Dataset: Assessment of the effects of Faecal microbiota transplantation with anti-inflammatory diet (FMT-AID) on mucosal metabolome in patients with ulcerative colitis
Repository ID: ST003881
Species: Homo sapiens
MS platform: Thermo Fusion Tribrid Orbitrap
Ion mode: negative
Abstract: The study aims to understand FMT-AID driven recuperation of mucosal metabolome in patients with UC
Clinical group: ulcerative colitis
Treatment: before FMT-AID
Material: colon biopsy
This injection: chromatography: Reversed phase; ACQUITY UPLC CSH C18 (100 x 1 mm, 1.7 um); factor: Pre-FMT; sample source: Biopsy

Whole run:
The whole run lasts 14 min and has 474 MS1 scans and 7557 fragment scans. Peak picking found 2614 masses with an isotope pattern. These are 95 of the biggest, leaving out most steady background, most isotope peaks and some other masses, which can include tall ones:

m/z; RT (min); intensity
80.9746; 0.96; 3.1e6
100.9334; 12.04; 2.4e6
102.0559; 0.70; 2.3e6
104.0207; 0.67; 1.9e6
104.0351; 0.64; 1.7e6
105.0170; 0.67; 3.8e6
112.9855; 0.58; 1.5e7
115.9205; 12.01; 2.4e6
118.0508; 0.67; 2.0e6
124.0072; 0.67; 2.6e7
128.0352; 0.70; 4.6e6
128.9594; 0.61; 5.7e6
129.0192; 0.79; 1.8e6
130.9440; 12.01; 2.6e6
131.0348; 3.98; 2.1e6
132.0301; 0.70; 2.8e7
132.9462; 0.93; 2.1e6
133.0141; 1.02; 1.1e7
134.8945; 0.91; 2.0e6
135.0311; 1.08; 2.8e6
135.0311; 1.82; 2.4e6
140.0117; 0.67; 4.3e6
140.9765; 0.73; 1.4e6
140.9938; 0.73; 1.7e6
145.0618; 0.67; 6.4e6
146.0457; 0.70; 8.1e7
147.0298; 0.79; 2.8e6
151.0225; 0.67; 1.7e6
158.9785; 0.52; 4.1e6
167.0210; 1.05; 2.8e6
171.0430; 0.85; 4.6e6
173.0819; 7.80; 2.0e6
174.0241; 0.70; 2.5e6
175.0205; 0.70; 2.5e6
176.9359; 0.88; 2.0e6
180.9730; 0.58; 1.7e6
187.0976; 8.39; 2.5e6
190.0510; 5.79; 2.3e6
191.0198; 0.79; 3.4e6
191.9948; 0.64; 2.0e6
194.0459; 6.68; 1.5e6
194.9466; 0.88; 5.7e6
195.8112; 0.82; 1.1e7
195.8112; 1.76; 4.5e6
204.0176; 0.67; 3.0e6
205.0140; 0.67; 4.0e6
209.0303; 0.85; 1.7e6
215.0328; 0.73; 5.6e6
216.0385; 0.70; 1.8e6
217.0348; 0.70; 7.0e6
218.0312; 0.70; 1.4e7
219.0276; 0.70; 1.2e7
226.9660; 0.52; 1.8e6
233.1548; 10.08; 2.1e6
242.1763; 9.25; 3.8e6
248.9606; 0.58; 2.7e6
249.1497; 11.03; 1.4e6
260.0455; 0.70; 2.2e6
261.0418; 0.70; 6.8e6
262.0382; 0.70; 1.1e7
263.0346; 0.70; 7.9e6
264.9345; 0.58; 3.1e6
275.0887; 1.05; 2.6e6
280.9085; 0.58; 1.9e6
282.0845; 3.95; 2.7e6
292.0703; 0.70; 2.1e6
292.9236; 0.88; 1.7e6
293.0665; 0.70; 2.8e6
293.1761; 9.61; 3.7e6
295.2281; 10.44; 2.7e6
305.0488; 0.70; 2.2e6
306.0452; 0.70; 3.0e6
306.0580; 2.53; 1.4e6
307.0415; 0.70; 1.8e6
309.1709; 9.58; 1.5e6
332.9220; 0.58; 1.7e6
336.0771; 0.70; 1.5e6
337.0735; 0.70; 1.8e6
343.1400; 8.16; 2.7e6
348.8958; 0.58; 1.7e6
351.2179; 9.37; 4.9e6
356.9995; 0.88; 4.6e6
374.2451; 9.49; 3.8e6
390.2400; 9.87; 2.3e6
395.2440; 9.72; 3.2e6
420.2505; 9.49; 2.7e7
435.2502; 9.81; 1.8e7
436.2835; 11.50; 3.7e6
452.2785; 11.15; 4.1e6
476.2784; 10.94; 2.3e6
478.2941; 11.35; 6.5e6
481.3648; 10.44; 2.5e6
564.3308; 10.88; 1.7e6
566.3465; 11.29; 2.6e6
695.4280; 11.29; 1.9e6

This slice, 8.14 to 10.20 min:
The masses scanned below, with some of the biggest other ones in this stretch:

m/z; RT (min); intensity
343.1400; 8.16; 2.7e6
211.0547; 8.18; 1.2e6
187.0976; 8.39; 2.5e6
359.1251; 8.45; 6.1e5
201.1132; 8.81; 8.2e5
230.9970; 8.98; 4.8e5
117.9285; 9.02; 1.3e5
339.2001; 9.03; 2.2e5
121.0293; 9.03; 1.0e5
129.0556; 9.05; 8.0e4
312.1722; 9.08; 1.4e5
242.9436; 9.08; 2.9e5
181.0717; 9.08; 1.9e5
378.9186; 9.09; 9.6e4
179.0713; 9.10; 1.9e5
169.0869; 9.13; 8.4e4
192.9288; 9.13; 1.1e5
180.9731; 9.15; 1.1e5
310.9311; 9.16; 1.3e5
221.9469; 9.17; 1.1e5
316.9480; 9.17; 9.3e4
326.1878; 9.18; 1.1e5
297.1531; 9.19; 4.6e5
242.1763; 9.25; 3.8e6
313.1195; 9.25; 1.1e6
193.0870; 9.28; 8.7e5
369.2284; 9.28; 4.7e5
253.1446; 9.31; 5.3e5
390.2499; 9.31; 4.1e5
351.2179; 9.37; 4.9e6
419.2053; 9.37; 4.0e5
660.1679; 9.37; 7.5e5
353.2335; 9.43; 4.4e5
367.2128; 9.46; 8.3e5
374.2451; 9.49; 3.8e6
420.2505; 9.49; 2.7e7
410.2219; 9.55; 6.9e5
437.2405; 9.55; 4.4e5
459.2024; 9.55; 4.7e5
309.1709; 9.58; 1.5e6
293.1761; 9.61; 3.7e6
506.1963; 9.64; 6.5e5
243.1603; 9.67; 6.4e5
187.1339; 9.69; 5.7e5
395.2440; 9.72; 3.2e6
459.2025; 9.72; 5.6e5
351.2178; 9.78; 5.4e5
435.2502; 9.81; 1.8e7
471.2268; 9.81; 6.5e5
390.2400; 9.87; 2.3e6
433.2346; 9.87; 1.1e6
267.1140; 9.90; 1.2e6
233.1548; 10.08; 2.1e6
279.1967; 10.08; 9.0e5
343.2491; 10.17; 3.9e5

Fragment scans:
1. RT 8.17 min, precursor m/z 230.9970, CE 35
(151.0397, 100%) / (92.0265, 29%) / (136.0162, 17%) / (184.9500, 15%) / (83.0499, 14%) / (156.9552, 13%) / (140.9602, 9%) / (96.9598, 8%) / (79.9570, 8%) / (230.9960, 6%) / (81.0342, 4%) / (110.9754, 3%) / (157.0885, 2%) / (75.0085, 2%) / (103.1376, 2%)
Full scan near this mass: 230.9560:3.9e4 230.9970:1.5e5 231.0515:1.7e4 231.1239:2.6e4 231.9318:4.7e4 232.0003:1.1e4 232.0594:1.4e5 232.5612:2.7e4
C8H7O6S-; most likely C8H8O6S as [M-H]-. No structure assigned. Estimated probability 0.98.
Annotated peaks: 81.0342: C5H5O- | 83.0499: C5H7O- | 92.0265: C6H4O-• | 96.9598: HO4S- | 136.0162: C7H4O3-• | 151.0397: C8H7O3- | 230.9960: C8H7O6S- (precursor)
Candidates for C8H8O6S [M-H]-, with the chance of each: methyl-4-hydroxybenzoate O-sulfate, COC(=O)c1ccc(OS(=O)(=O)O)cc1 (27%) | Vanillin-4-sulfate, COc1cc(C=O)ccc1OS(=O)(=O)O (4%) | COC(=O)c1cccc(OS(=O)(=O)O)c1 (in silico) (4%) | other (65%)

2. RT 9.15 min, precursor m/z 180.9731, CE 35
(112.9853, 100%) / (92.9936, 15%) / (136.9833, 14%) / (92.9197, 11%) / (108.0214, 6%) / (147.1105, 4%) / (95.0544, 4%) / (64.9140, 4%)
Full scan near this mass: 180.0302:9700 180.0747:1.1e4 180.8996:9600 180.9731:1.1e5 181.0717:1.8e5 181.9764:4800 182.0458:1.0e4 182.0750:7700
[M-H+HCOONa]- of C2HF3O2, probably Trifluoroacetic acid, O=C(O)C(F)(F)F. Another ion of the same compound would help confirm this. Estimated probability 0.75. The spectrum may be mixed.
Annotated peaks: 112.9853: C2F3O2- | 136.9833: C2HF3NaO2-

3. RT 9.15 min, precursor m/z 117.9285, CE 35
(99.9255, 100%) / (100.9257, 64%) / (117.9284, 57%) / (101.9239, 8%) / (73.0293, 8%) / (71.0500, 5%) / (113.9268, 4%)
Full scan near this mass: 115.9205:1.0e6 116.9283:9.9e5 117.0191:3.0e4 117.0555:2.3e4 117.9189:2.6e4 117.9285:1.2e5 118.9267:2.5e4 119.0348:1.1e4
Reads as inorganic or metal-containing ion. Estimated probability 0.80.

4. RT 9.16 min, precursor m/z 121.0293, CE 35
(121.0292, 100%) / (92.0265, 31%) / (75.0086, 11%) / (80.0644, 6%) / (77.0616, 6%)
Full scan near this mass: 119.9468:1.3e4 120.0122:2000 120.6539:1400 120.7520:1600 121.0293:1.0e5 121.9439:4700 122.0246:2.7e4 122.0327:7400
Best ion formula, uncertain: C7H5O2-. Estimated probability 0.54.
Annotated peaks: 92.0265: C6H4O-• | 121.0292: C7H5O2- (precursor)
Candidates for C7H6O2 [M-H]-, with the chance of each: 4-hydroxybenzaldehyde, O=Cc1ccc(O)cc1 (30%) | other (70%)

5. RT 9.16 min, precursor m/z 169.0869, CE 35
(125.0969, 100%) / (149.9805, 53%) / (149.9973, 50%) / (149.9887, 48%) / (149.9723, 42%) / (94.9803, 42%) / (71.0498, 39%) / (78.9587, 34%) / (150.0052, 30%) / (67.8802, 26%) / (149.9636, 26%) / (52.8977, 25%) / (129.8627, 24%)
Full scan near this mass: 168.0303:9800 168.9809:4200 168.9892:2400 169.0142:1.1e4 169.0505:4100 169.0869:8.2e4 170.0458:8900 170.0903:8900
C9H13O3-; most likely C9H14O3 as [M-H]-. No structure assigned. Some main peaks are unassigned, so the spectrum may be mixed.

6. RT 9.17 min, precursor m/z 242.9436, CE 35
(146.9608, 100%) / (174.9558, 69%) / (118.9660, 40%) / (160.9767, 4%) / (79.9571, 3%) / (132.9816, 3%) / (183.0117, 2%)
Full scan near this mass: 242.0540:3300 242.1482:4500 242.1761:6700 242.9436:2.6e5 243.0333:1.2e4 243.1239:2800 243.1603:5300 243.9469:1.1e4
Reads as inorganic or metal-containing ion. A better scan would help confirm this. Estimated probability 0.78.

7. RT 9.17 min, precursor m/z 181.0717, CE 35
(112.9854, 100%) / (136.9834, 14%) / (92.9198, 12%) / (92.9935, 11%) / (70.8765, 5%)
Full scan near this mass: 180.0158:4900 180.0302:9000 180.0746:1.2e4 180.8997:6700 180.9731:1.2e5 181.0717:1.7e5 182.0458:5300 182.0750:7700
Best ion formula, uncertain: C6H13O6-. Some main peaks are unassigned, so the spectrum may be mixed.

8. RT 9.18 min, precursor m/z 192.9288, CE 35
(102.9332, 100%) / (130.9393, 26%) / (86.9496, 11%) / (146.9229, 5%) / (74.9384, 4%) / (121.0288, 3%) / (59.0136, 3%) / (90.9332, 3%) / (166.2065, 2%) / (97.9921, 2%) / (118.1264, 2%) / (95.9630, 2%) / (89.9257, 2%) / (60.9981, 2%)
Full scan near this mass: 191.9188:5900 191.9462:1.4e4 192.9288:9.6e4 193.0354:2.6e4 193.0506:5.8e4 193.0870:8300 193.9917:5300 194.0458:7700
Reads as inorganic or metal-containing ion. Estimated probability 0.80. The spectrum may be mixed.

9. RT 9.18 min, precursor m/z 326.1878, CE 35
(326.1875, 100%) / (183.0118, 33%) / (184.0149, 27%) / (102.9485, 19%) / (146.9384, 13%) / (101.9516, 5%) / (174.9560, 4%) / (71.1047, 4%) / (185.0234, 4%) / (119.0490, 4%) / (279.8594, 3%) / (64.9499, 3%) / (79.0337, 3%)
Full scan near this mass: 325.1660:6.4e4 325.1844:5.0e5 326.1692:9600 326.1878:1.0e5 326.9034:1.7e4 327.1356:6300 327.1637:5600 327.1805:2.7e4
The ion is C18H29O3S-. The selected precursor is its M+1 isotope peak.

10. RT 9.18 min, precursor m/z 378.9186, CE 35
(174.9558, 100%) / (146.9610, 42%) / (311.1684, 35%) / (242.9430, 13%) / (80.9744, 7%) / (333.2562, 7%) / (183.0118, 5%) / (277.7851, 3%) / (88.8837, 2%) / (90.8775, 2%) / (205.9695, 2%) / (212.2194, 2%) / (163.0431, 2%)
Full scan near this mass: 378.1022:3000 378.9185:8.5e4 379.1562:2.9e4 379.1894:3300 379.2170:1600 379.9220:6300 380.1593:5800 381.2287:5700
Reads as inorganic or metal-containing ion. Estimated probability 0.80.

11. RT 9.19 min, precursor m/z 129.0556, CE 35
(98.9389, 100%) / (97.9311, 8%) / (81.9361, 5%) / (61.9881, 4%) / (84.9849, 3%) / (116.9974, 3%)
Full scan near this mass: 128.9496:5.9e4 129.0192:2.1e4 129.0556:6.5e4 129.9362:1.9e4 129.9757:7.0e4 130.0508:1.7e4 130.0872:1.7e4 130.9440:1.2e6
Best ion formula, uncertain: C6H9O3-. A better scan would help confirm this. Some main peaks are unassigned, so the spectrum may be mixed. The spectrum may be mixed.

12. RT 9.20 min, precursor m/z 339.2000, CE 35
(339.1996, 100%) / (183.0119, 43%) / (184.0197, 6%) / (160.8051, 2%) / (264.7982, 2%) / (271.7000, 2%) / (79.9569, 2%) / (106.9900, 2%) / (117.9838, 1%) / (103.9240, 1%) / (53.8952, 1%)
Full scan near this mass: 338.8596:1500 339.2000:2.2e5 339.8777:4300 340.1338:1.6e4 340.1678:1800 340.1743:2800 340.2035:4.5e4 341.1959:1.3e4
Best ion formula, uncertain: C19H31O3S-. Estimated probability 0.57.
Annotated peaks: 183.0119: C8H7O3S- | 184.0197: C8H8O3S-• | 339.1996: C19H31O3S- (precursor)
Candidates for C19H32O3S [M-H]-, with the chance of each: 4-tridecan-3-ylbenzenesulfonic acid, CCCCCCCCCCC(CC)c1ccc(S(=O)(=O)O)cc1 (13%) | 4-tridecylbenzenesulfonic acid, CCCCCCCCCCCCCc1ccc(S(=O)(=O)O)cc1 (4%) | 3-tridecylbenzenesulfonic acid, CCCCCCCCCCCCCc1cccc(S(=O)(=O)O)c1 (3%) | 4-(5-methyldodecan-3-yl)benzenesulfonic acid, CCCCCCCC(C)CC(CC)c1ccc(S(=O)(=O)O)cc1 (3%) | other (77%)

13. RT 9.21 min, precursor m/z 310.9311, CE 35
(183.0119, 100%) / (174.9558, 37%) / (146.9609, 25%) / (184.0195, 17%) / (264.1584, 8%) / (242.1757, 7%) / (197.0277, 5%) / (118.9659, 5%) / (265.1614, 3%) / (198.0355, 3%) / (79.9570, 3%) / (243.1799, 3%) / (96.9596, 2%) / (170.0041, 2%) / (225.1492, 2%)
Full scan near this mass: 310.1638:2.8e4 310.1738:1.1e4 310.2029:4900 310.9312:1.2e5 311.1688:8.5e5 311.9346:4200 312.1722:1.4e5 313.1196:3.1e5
Reads as inorganic or metal-containing ion. A better scan would help confirm this. Estimated probability 0.78. The spectrum may be mixed.

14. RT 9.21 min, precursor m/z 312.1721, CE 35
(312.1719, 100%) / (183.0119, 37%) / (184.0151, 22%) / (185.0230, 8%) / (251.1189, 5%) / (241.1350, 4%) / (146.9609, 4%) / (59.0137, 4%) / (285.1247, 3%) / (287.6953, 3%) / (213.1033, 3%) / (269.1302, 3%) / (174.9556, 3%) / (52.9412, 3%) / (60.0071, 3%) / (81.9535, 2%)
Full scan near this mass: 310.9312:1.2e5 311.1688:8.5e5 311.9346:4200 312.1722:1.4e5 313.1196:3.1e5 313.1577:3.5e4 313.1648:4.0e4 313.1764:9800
The ion is C17H27O3S-. The selected precursor is its M+1 isotope peak.

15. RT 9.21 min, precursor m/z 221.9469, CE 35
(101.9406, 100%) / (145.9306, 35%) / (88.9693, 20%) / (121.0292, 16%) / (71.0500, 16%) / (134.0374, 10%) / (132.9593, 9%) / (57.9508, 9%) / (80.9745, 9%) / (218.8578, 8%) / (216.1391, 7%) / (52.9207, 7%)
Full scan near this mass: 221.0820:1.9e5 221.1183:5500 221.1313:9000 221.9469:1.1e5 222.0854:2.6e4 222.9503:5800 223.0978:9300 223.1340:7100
Reads as inorganic or metal-containing ion. Estimated probability 0.80.

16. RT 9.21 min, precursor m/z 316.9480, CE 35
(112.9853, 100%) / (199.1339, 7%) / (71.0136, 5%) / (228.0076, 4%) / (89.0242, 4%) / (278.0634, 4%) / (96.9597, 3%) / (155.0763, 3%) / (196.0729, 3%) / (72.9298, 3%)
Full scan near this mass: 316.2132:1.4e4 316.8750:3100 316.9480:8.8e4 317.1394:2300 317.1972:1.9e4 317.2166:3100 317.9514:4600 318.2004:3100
Reads as inorganic or metal-containing ion. Estimated probability 0.80.

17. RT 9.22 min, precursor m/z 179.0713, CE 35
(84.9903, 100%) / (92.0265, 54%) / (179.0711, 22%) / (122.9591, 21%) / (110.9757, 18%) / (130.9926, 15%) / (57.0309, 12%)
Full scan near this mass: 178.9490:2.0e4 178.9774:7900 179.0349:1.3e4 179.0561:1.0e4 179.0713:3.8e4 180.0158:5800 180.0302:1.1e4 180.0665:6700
The ion is C10H11O3-. Some main peaks are unassigned, so the spectrum may be mixed. The spectrum may be mixed.

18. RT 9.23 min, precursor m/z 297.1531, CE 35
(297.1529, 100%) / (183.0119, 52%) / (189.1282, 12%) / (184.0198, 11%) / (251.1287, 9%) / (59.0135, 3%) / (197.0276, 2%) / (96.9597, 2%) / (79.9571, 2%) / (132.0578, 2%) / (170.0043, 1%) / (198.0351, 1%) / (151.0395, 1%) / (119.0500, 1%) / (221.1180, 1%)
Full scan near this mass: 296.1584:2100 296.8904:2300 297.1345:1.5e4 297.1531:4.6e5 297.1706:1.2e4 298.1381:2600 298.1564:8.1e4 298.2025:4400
Tentatively 4-decan-3-ylbenzenesulfonic acid, CCCCCCCC(CC)c1ccc(S(=O)(=O)O)cc1 or a related isomer (C16H26O3S, [M-H]-). Estimated probability 0.50.
Annotated peaks: 59.0135: C2H3O2- | 183.0119: C8H7O3S- | 184.0198: C8H8O3S-• | 189.1282: C13H17O- | 197.0276: C9H9O3S- | 297.1529: C16H25O3S- (precursor)
Candidates for C16H26O3S [M-H]-, with the chance of each: 4-decan-3-ylbenzenesulfonic acid, CCCCCCCC(CC)c1ccc(S(=O)(=O)O)cc1 (4%) | C10-LAS, CCCCCCC(CCC)c1ccc(S(=O)(=O)O)cc1 (4%) | 4-decan-2-ylbenzenesulfonic acid, CCCCCCCCC(C)c1ccc(S(=O)(=O)O)cc1 (3%) | other (89%)

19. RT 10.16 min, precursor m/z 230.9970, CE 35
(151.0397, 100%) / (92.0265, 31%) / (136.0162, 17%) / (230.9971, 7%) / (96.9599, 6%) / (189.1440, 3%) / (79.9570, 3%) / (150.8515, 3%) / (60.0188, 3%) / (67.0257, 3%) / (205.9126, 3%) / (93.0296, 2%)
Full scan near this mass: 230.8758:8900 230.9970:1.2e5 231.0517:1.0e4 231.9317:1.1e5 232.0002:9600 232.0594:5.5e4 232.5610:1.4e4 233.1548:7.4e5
C8H7O6S-; most likely C8H8O6S as [M-H]-. No structure assigned. Estimated probability 0.98.
Annotated peaks: 92.0265: C6H4O-• | 96.9599: HO4S- | 136.0162: C7H4O3-• | 151.0397: C8H7O3- | 230.9971: C8H7O6S- (precursor)
Candidates for C8H8O6S [M-H]-, with the chance of each: methyl-4-hydroxybenzoate O-sulfate, COC(=O)c1ccc(OS(=O)(=O)O)cc1 (49%) | Vanillin-4-sulfate, COc1cc(C=O)ccc1OS(=O)(=O)O (4%) | COC(=O)c1cccc(OS(=O)(=O)O)c1 (in silico) (3%) | other (44%)

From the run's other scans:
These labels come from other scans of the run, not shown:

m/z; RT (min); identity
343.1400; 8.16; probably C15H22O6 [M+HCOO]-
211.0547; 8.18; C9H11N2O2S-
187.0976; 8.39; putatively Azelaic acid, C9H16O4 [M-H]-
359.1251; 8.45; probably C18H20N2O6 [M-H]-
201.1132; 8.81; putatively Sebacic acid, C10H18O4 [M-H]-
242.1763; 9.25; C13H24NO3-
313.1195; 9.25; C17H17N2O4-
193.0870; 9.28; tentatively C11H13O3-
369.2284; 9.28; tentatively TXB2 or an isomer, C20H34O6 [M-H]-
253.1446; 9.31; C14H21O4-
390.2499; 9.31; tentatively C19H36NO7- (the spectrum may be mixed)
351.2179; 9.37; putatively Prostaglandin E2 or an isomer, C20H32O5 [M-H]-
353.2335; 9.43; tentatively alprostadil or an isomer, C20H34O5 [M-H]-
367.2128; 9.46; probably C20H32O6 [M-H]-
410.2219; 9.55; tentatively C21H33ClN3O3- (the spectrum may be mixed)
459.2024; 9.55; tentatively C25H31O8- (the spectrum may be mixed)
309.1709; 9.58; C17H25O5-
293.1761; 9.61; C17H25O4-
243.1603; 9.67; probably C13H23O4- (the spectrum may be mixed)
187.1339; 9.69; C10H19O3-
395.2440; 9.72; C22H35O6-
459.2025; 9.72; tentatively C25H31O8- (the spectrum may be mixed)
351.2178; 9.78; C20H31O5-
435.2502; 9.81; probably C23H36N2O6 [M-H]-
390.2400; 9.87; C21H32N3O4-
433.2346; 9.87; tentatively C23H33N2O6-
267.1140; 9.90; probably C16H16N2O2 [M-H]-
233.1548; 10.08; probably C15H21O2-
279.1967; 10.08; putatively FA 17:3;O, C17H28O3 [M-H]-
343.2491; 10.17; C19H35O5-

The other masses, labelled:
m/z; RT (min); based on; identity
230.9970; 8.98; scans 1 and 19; probably C8H8O6S [M-H]-
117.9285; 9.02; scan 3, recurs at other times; probably an inorganic or metal-containing ion (perhaps background, or a peak's tail)
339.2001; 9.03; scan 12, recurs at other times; tentatively C19H31O3S- (perhaps background, or a peak's tail)
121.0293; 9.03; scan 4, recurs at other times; tentatively C7H5O2- (perhaps background, or a peak's tail)
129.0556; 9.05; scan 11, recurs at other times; tentatively C6H9O3- (the spectrum may be mixed) (perhaps background, or a peak's tail)
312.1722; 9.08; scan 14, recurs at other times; perhaps an isotope peak of C17H27O3S- (perhaps background, or a peak's tail)
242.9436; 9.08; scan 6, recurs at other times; probably an inorganic or metal-containing ion (perhaps background, or a peak's tail)
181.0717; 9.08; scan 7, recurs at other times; tentatively C6H13O6- (the spectrum may be mixed) (perhaps background, or a peak's tail)
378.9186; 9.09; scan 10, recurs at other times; probably an inorganic or metal-containing ion (perhaps background, or a peak's tail)
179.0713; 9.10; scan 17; probably C10H11O3- (the spectrum may be mixed)
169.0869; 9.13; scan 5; probably C9H14O3 [M-H]- (the spectrum may be mixed)
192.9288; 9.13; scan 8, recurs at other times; probably an inorganic or metal-containing ion (perhaps background, or a peak's tail)
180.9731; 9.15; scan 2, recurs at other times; likely Trifluoroacetic acid, C2HF3O2 [M-H+HCOONa]- (the spectrum may be mixed), usually a lab contaminant (perhaps background, or a peak's tail)
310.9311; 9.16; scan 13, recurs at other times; probably an inorganic or metal-containing ion (perhaps background, or a peak's tail)
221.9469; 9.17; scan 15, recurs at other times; probably an inorganic or metal-containing ion (perhaps background, or a peak's tail)
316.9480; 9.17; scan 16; probably an inorganic or metal-containing ion
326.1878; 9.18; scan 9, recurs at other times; perhaps an isotope peak of C18H29O3S- (perhaps background, or a peak's tail)
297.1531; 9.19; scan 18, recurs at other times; tentatively 4-decan-3-ylbenzenesulfonic acid or an isomer, C16H26O3S [M-H]-, usually a lab contaminant (perhaps background, or a peak's tail)
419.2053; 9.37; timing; probably [M-H+HCOONa]- of the molecule that gives 351.2179 (putatively Prostaglandin E2 or an isomer)
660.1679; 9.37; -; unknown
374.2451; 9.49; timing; probably [M-H]- of the molecule that gives 410.2219 (tentatively C21H33N3O3)
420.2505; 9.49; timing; probably [M+HCOO]- of the molecule that gives 410.2219 (tentatively C21H33N3O3)
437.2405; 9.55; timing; probably [M+NO3]- of the molecule that gives 410.2219 (tentatively C21H33N3O3)
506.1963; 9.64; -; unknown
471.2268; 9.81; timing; probably [M+Cl]- of the molecule that gives 435.2502 (C23H36N2O6)

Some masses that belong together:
- At 9.37 min, 2 masses probably come from one molecule, putatively Prostaglandin E2 or an isomer (C20H32O5): 351.2179 [M-H]- and 419.2053 [M-H+HCOONa]-.
- At 9.55 min, 4 masses probably come from one molecule, C21H33N3O3: 410.2219 [M+Cl]-, 374.2451 [M-H]-, 420.2505 [M+HCOO]- and 437.2405 [M+NO3]-.
- At 9.81 min, 2 masses probably come from one molecule, C23H36N2O6: 435.2502 [M-H]- and 471.2268 [M+Cl]-.